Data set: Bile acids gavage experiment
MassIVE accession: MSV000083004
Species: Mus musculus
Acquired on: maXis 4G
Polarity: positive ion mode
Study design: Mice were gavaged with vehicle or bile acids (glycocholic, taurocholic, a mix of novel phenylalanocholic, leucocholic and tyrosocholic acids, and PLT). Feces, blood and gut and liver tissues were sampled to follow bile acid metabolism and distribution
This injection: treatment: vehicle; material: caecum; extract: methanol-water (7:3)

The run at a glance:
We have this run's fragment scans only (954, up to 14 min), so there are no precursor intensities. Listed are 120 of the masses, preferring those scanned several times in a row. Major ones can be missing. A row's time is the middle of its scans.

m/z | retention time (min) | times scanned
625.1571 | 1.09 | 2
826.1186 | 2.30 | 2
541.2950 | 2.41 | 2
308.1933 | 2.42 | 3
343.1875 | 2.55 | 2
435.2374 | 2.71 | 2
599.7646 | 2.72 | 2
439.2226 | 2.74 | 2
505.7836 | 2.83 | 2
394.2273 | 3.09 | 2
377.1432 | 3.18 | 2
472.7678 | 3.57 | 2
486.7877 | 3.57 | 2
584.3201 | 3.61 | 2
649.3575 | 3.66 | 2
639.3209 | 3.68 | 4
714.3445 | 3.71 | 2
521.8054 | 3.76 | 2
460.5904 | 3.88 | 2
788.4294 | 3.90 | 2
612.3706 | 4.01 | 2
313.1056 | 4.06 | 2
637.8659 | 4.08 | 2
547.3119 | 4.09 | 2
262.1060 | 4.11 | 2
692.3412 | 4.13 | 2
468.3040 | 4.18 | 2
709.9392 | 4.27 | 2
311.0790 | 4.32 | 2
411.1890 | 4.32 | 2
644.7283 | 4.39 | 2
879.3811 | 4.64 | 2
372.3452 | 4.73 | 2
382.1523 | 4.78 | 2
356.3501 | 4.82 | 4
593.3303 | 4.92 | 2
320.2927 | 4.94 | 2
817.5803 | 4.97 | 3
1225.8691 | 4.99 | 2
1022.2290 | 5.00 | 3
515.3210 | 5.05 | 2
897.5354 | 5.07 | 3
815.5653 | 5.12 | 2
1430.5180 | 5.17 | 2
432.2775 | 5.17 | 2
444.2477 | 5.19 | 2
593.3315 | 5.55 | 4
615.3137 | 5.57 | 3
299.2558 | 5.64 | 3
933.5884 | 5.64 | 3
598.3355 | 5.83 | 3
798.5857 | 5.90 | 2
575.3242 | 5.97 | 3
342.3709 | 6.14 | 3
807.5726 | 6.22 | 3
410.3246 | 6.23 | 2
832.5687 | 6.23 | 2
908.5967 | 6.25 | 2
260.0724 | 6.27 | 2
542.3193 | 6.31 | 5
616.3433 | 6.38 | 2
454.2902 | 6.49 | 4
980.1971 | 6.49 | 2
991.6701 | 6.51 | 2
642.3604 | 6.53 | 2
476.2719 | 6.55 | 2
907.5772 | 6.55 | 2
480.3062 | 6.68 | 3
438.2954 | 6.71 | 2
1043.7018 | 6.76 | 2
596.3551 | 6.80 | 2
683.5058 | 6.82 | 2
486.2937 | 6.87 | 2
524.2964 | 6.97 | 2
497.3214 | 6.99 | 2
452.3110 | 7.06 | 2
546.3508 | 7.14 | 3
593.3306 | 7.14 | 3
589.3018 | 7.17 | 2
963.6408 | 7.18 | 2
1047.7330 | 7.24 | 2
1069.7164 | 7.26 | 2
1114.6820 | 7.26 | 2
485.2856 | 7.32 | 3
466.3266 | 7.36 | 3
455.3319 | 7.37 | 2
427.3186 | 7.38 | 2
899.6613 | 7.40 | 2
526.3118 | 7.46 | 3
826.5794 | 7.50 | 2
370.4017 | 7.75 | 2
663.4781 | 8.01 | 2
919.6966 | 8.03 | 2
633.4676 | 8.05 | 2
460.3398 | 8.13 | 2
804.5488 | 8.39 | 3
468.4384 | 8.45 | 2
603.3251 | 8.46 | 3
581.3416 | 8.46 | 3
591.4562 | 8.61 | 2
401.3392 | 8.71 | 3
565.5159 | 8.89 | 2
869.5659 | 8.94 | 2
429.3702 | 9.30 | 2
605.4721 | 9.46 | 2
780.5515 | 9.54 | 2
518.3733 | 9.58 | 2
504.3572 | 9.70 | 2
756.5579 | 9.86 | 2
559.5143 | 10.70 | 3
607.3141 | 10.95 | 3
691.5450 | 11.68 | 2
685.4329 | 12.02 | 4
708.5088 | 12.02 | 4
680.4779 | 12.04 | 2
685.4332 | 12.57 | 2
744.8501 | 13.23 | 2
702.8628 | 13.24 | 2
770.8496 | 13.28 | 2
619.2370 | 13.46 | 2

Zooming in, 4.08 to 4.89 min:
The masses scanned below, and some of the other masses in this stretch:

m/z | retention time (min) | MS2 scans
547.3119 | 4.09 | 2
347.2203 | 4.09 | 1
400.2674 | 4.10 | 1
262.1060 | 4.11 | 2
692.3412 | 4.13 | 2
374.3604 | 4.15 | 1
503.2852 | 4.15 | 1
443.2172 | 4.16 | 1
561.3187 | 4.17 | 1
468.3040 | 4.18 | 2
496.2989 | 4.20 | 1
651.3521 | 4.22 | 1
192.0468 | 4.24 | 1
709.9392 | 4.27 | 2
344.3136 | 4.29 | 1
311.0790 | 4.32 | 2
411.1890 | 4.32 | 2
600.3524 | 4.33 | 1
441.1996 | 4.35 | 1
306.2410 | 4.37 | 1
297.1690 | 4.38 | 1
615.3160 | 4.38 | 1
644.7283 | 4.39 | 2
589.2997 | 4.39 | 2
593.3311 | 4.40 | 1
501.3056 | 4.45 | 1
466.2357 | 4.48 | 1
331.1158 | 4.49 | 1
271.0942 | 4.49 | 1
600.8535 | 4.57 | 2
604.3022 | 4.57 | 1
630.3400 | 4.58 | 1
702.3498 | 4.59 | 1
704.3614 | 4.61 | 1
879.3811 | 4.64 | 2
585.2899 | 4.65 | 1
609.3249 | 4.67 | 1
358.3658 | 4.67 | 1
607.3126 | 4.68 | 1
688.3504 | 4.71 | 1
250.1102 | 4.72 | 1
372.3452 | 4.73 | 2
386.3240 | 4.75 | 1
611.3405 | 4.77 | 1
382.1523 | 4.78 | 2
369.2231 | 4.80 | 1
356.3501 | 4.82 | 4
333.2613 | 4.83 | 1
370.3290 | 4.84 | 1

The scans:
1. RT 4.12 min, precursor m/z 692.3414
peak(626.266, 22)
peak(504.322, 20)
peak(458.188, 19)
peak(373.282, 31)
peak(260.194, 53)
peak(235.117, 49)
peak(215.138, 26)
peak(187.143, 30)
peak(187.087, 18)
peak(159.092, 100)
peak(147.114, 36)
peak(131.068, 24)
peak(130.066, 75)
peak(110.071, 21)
Low-mass fragments fit 159.092 C10H11N2+, 130.066 C9H8N+. No formula scored well. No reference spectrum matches.

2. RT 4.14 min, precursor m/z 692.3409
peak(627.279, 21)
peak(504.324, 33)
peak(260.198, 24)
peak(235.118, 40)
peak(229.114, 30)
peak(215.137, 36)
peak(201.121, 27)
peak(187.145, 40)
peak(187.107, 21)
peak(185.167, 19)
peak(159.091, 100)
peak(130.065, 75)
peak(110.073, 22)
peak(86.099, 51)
No formula scored well. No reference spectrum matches.

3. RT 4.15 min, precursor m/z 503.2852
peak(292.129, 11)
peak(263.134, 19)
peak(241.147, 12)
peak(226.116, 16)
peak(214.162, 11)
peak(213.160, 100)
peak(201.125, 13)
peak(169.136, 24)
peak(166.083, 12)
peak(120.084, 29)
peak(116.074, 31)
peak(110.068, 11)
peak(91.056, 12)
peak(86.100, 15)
C26H39N4O6+; most likely C26H38N4O6 as [M+H]+. No structure assigned. A better scan would help confirm this.
Peak formulas, by exact mass: 166.083: C4H12N3O4+; 201.125: C9H17N2O3+; 213.160: C11H21N2O2+; 263.134: C9H19N4O5+; 292.129: C14H18N3O4+

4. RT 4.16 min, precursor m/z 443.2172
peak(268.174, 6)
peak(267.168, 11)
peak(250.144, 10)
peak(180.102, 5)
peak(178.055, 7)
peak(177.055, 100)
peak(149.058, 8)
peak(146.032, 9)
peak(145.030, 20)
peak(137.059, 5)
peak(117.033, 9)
Ion formula C24H31N2O6+; adduct and structure open. Class: Cinnamic acids and derivatives.
Peak formulas, by exact mass: 117.033: C8H5O+; 137.059: C8H9O2+; 145.030: C9H5O2+; 177.055: C10H9O3+; 180.102: C10H14NO2+; 250.144: C14H20NO3+

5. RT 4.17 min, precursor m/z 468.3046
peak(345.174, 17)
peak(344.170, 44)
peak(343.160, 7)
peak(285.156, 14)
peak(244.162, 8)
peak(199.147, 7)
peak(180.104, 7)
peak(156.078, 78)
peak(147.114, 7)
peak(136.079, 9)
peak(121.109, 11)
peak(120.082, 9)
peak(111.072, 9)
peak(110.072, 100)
Best ion formula, uncertain: C24H42N3O6+. Class: Carboxylic acids and derivatives.
Peak formulas, by exact mass: 110.072: C5H8N3+; 120.082: C8H10N+; 147.114: C6H15N2O2+; 156.078: C6H10N3O2+; 199.147: C15H19+

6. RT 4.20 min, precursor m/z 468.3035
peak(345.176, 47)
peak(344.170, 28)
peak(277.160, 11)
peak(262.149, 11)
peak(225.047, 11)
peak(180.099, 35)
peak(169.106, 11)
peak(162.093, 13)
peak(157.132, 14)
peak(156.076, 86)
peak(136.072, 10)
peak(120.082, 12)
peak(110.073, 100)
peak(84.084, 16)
Best ion formula, uncertain: C24H42N3O6+. A better scan would help confirm this.

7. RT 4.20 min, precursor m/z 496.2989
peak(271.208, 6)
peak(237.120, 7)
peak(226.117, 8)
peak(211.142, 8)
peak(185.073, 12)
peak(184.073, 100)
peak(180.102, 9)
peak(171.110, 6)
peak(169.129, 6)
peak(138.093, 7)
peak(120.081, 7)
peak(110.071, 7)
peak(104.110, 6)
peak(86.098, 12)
A weak lead: PC 15:0, C23H46NO8P, [M+H]+.
Peak formulas, by exact mass: 86.098: C5H12N+; 120.081: C8H10N+; 180.102: C10H14NO2+; 184.073: C5H15NO4P+; 271.208: C19H27O+

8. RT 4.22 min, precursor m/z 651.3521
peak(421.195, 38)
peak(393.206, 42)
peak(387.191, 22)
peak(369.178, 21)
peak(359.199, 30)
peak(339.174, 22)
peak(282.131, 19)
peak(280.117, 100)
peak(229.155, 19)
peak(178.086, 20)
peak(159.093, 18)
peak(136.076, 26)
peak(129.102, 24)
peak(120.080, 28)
Best ion formula, uncertain: C32H51N4O10+. A better scan would help confirm this.
Ranked candidates for C32H50N4O10 [M+H]+: CC(C)CC(NC(=O)C(Cc1ccccc1)NCC(=O)C(O)C(O)C(O)CO)C(=O)NC(CC(C)C)C(=O)N1CCCC1C(=O)O (in silico) (0.10); other (0.90)
Peak formulas, by exact mass: 120.080: C8H10N+; 129.102: C6H13N2O+; 136.076: C8H10NO+; 159.093: C10H11N2+; 178.086: C10H12NO2+; 229.155: C11H21N2O3+; 359.199: C20H27N2O4+; 393.206: C20H29N2O6+

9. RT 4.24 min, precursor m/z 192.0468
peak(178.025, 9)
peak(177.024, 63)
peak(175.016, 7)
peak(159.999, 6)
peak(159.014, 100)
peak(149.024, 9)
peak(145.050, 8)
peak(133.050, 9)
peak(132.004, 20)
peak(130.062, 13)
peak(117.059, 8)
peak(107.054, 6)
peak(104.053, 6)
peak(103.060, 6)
Tentative formulas, best first: C10H10NOS+, score 0.93. The first would be C10H9NOS as [M+H]+. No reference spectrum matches.

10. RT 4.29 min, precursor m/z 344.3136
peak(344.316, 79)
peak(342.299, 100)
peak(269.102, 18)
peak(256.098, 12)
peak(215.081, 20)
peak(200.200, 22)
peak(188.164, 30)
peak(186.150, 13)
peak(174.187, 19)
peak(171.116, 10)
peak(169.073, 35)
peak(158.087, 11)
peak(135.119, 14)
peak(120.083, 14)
Best ion formula, uncertain: C20H42NO3+.

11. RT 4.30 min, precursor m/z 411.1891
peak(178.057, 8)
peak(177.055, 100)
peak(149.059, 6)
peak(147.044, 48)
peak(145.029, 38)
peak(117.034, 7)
[M+H]+ of C23H26N2O5, probably COc1cc(C=CC(=O)NCCCCNC(=O)C=Cc2ccc(O)cc2)ccc1O. Class: Cinnamic acids and derivatives.
Ranked candidates for C23H26N2O5 [M+H]+: COc1cc(C=CC(=O)NCCCCNC(=O)C=Cc2ccc(O)cc2)ccc1O (0.79); other (0.21)
Peak formulas, by exact mass: 117.034: C8H5O+; 145.029: C9H5O2+; 147.044: C9H7O2+ coumaroyl acylium; 177.055: C10H9O3+ feruloyl acylium

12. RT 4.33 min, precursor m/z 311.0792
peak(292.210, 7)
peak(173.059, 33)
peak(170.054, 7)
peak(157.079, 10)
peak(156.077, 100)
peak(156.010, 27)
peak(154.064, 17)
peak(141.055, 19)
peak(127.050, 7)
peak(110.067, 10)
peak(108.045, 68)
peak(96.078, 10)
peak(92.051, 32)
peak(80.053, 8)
[M+H]+ of C12H14N4O4S. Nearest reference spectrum Sulfadimethoxine, COc1cc(NS(=O)(=O)c2ccc(N)cc2)nc(OC)n1; the fit is partial, so an isomer is as likely. Ambiguous: Sulfadoxine (COc1ncnc(NS(=O)(=O)c2ccc(N)cc2)c1OC) fits too. Class: Benzenoids > Benzene and substituted derivatives.
Peak formulas, by exact mass: 92.051: C6H6N+; 108.045: C6H6NO+; 127.050: C5H7N2O2+; 141.055: C7H9O3+; 156.077: C6H10N3O2+

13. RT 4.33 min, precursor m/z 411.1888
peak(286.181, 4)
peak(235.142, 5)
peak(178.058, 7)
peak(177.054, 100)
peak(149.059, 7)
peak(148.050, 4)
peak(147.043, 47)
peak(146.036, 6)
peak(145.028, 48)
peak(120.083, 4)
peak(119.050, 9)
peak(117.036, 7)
[M+H]+ of C23H26N2O5, probably COc1cc(C=CC(=O)NCCCCNC(=O)C=Cc2ccc(O)cc2)ccc1O. Class: Cinnamic acids and derivatives.
Ranked candidates for C23H26N2O5 [M+H]+: COc1cc(C=CC(=O)NCCCCNC(=O)C=Cc2ccc(O)cc2)ccc1O (0.76); other (0.24)
Peak formulas, by exact mass: 119.050: C8H7O+ from *C=Cc1ccc(O)cc1; 145.028: C9H5O2+; 147.043: C9H7O2+ coumaroyl acylium; 149.059: C9H9O2+; 177.054: C10H9O3+ feruloyl acylium; 286.181: C18H24NO2+

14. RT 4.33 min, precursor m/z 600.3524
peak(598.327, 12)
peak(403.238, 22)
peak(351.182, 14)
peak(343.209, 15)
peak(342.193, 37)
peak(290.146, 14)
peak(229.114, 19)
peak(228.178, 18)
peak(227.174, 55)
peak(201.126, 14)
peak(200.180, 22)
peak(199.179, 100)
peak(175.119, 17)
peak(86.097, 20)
Low-mass fragments fit 86.097 C5H12N+. No formula scored well. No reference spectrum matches.

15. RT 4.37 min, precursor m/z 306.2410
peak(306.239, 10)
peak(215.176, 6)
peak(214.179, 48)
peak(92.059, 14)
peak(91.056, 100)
Ion formula C19H32NO2+; adduct and structure open. A better scan would help confirm this.
Peak formulas, by exact mass: 91.056: C7H7+; 214.179: C12H24NO2+

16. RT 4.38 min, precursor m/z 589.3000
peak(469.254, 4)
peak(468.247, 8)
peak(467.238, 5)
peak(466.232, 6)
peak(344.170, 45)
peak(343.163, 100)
[M+H]+ of C33H40N4O6; best candidate, uncertain: C=CC1=C(C)C(CC2=NC(=Cc3[nH]c(CC4NC(=O)C(C)=C4CC)c(C)c3CCC(=O)O)C(CCC(=O)O)=C2C)NC1=O. Class: Tetrapyrroles and derivatives.
Ranked candidates for C33H40N4O6 [M+H]+: C=CC1=C(C)C(CC2=NC(=Cc3[nH]c(CC4NC(=O)C(C)=C4CC)c(C)c3CCC(=O)O)C(CCC(=O)O)=C2C)NC1=O (0.55); other (0.45)
Peak formulas, by exact mass: 466.232: C26H32N3O5+; 468.247: C26H34N3O5+

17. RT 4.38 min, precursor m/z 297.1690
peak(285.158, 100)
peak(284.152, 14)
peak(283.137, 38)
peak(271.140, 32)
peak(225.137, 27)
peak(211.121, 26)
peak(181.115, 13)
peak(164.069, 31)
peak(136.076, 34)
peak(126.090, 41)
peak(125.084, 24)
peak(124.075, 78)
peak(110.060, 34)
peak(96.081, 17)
Low-mass fragments fit 96.081 C6H10N+. No formula scored well. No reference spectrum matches.

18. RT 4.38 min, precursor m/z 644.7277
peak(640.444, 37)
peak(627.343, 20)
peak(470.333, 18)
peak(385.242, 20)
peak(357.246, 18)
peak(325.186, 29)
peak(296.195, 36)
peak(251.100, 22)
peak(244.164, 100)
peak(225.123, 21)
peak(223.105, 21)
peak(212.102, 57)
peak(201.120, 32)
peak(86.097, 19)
Low-mass fragments fit 86.097 C5H12N+. No formula scored well. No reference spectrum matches.

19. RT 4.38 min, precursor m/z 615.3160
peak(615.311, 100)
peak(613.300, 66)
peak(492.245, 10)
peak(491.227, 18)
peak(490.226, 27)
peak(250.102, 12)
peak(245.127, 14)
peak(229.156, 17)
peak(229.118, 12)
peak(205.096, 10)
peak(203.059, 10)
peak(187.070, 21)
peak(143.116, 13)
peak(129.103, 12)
No formula scored well. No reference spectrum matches.

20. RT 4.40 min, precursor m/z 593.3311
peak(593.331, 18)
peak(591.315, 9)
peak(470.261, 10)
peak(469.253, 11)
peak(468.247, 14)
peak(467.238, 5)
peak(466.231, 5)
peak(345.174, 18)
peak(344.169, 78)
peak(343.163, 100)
C33H45N4O6+; most likely C33H44N4O6 as [M+H]+. No structure assigned. Class: Tetrapyrroles and derivatives.
Ranked candidates for C33H44N4O6 [M+H]+: CCC1=C(C)C(=O)NC1CC1=NC(=Cc2[nH]c(CC3NC(=O)C(CC)C3C)c(C)c2CCC(=O)O)C(CCC(=O)O)=C1C (in silico) (0.12); CCC=C(C)C(Cc1[nH]c(C=C2N=C(CC3NC(=O)C(C)=C3CC)C(C)=C2CCC(=O)O)c(CCC(=O)O)c1C)NC=O (0.04); other (0.84)
Peak formulas, by exact mass: 343.163: C14H23N4O6+; 466.231: C26H32N3O5+; 468.247: C26H34N3O5+; 469.253: C30H33N2O3+; 593.331: C33H45N4O6+ (precursor)

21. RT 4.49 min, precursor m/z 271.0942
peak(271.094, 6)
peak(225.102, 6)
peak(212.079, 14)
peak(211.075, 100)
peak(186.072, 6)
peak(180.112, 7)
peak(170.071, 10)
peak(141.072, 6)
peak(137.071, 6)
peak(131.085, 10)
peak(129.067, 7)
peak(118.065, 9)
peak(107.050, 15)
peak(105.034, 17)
Best ion formula, uncertain: C16H15O4+.
Peak formulas, by exact mass: 105.034: C7H5O+; 107.050: C7H7O+; 131.085: C10H11+; 211.075: C14H11O2+

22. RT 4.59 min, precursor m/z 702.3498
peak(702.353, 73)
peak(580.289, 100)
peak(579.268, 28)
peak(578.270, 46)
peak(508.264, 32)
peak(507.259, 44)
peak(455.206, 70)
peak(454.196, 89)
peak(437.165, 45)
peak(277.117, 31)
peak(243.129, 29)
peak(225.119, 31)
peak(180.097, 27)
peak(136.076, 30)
Tentative formulas, best first: C41H47F3N3O4+, score 0.83. The first would be C41H46F3N3O4 as [M+H]+. Assuming C41H47F3N3O4+: assigned product ions: 580.289 C37H39FNO4+, 225.119 C12H15F2N2+, 180.097 C5H14N3O4+. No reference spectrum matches.

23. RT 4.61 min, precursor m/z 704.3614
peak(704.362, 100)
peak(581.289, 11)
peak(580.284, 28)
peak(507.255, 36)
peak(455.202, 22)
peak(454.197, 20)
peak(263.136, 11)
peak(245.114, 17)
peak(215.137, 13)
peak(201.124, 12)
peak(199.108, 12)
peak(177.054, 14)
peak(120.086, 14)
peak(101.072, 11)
Low-mass fragments fit 101.072 C4H9N2O+. No formula scored well. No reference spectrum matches.

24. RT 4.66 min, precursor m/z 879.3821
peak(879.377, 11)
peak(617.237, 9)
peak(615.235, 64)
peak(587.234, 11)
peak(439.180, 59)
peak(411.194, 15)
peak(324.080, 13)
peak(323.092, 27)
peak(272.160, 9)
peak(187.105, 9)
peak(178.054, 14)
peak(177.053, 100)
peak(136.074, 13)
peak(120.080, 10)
Best ion formula, uncertain: C48H55N4O12+. A better scan would help confirm this.
Peak formulas, by exact mass: 120.080: C8H10N+; 272.160: C12H22N3O4+; 879.377: C48H55N4O12+ (precursor)

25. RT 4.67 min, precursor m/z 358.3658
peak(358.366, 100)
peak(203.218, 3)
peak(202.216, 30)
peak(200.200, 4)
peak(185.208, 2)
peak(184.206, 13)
Ion formula C22H48NO2+; adduct and structure open.
Ranked candidates for C22H48NO2 [M]+: C[N+](C)(CCCCCCCCCCO)CCCCCCCCCCO (in silico) (0.12); CCCCCCCCC(O)C[N+](C)(C)CC(O)CCCCCCCC (in silico) (0.04); other (0.84)
Peak formulas, by exact mass: 184.206: C12H26N+; 200.200: C12H26NO+; 202.216: C12H28NO+; 358.366: C22H48NO2+ (precursor)

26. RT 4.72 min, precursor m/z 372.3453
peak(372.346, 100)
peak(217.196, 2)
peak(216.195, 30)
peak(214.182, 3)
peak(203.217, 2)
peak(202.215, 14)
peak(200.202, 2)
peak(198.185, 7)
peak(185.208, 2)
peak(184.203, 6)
Best ion formula, uncertain: C22H46NO3+.
Peak formulas, by exact mass: 198.185: C12H24NO+; 200.202: C12H26NO+; 214.182: C12H24NO2+; 216.195: C12H26NO2+; 372.346: C22H46NO3+ (precursor)

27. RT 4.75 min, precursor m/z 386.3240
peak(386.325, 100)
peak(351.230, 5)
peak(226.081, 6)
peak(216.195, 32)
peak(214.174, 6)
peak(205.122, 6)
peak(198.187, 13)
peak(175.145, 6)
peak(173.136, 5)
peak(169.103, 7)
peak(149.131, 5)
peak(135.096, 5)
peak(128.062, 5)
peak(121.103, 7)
Best ion formula, uncertain: C22H44NO4+.

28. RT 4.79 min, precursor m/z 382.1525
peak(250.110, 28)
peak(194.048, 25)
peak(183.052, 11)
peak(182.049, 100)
[M+H]+ of C16H23N5O4S, probably CSc1nc(NCC=C(C)C)c2ncn(C3OC(CO)C(O)C3O)c2n1. Class: Purine nucleosides.
Ranked candidates for C16H23N5O4S [M+H]+: CSc1nc(NCC=C(C)C)c2ncn(C3OC(CO)C(O)C3O)c2n1 (0.76); other (0.24)
Peak formulas, by exact mass: 194.048: C6H12NO4S+

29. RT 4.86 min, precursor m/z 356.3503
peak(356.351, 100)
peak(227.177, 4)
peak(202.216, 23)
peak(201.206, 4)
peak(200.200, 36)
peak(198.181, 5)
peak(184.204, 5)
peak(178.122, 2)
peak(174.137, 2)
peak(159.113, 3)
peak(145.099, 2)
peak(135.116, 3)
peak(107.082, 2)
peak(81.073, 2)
Best ion formula, uncertain: C22H46NO2+. A better scan would help confirm this.
Peak formulas, by exact mass: 135.116: C10H15+; 200.200: C12H26NO+; 202.216: C12H28NO+; 356.351: C22H46NO2+ (precursor)

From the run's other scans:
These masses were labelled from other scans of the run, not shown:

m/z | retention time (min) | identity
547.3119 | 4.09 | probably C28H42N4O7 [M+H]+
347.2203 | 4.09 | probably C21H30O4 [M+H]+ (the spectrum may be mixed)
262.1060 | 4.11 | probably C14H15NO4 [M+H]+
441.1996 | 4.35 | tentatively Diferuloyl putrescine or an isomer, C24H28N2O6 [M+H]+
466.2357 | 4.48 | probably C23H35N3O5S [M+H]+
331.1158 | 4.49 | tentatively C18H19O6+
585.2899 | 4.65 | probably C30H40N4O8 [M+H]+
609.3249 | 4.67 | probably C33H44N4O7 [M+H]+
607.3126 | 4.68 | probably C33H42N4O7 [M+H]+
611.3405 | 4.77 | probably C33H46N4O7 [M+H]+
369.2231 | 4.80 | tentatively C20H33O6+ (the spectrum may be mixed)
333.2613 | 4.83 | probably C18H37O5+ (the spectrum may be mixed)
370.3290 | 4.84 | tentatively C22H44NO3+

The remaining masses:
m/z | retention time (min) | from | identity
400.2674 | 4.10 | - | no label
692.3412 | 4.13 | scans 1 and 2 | no label
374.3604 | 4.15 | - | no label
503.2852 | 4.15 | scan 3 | probably C26H38N4O6 [M+H]+
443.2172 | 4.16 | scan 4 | C24H31N2O6+
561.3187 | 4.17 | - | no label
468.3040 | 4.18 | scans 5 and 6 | tentatively C24H42N3O6+
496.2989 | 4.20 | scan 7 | tentatively PC 15:0, C23H46NO8P [M+H]+
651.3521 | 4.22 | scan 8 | tentatively C32H51N4O10+
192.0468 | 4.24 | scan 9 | no label
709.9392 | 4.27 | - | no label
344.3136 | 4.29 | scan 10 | tentatively C20H42NO3+
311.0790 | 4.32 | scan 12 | tentatively Sulfadimethoxine or an isomer, C12H14N4O4S [M+H]+, often an added standard
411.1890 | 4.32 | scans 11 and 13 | likely COc1cc(C=CC(=O)NCCCCNC(=O)C=Cc2ccc(O)cc2)ccc1O, C23H26N2O5 [M+H]+
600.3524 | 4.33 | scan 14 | no label
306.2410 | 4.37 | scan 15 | probably C19H32NO2+
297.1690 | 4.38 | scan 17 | no label
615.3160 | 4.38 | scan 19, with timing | probably [M+Na]+ of the molecule that gives 593.3311 (C33H44N4O6)
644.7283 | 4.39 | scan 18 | no label
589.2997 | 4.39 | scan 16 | tentatively C=CC1=C(C)C(CC2=NC(=Cc3[nH]c(CC4NC(=O)C(C)=C4CC)c(C)c3CCC(=O)O)C(CCC(=O)O)=C2C)NC1=O, C33H40N4O6 [M+H]+
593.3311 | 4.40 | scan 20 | probably C33H44N4O6 [M+H]+
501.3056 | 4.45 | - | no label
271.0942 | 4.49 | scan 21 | tentatively C16H15O4+
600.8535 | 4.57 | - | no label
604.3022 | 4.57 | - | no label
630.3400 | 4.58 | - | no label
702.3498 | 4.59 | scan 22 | no label
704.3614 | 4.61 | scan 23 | no label
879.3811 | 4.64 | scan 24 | tentatively C48H55N4O12+
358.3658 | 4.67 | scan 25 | C22H48NO2+
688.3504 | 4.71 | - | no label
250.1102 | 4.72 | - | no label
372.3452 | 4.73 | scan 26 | tentatively C22H46NO3+
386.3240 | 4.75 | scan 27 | tentatively C22H44NO4+
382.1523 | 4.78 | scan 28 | likely CSc1nc(NCC=C(C)C)c2ncn(C3OC(CO)C(O)C3O)c2n1, C16H23N5O4S [M+H]+
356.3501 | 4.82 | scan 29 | tentatively C22H46NO2+

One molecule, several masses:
- At 4.40 min, 2 masses probably come from one molecule, C33H44N4O6: 593.3311 [M+H]+ and 615.3160 [M+Na]+.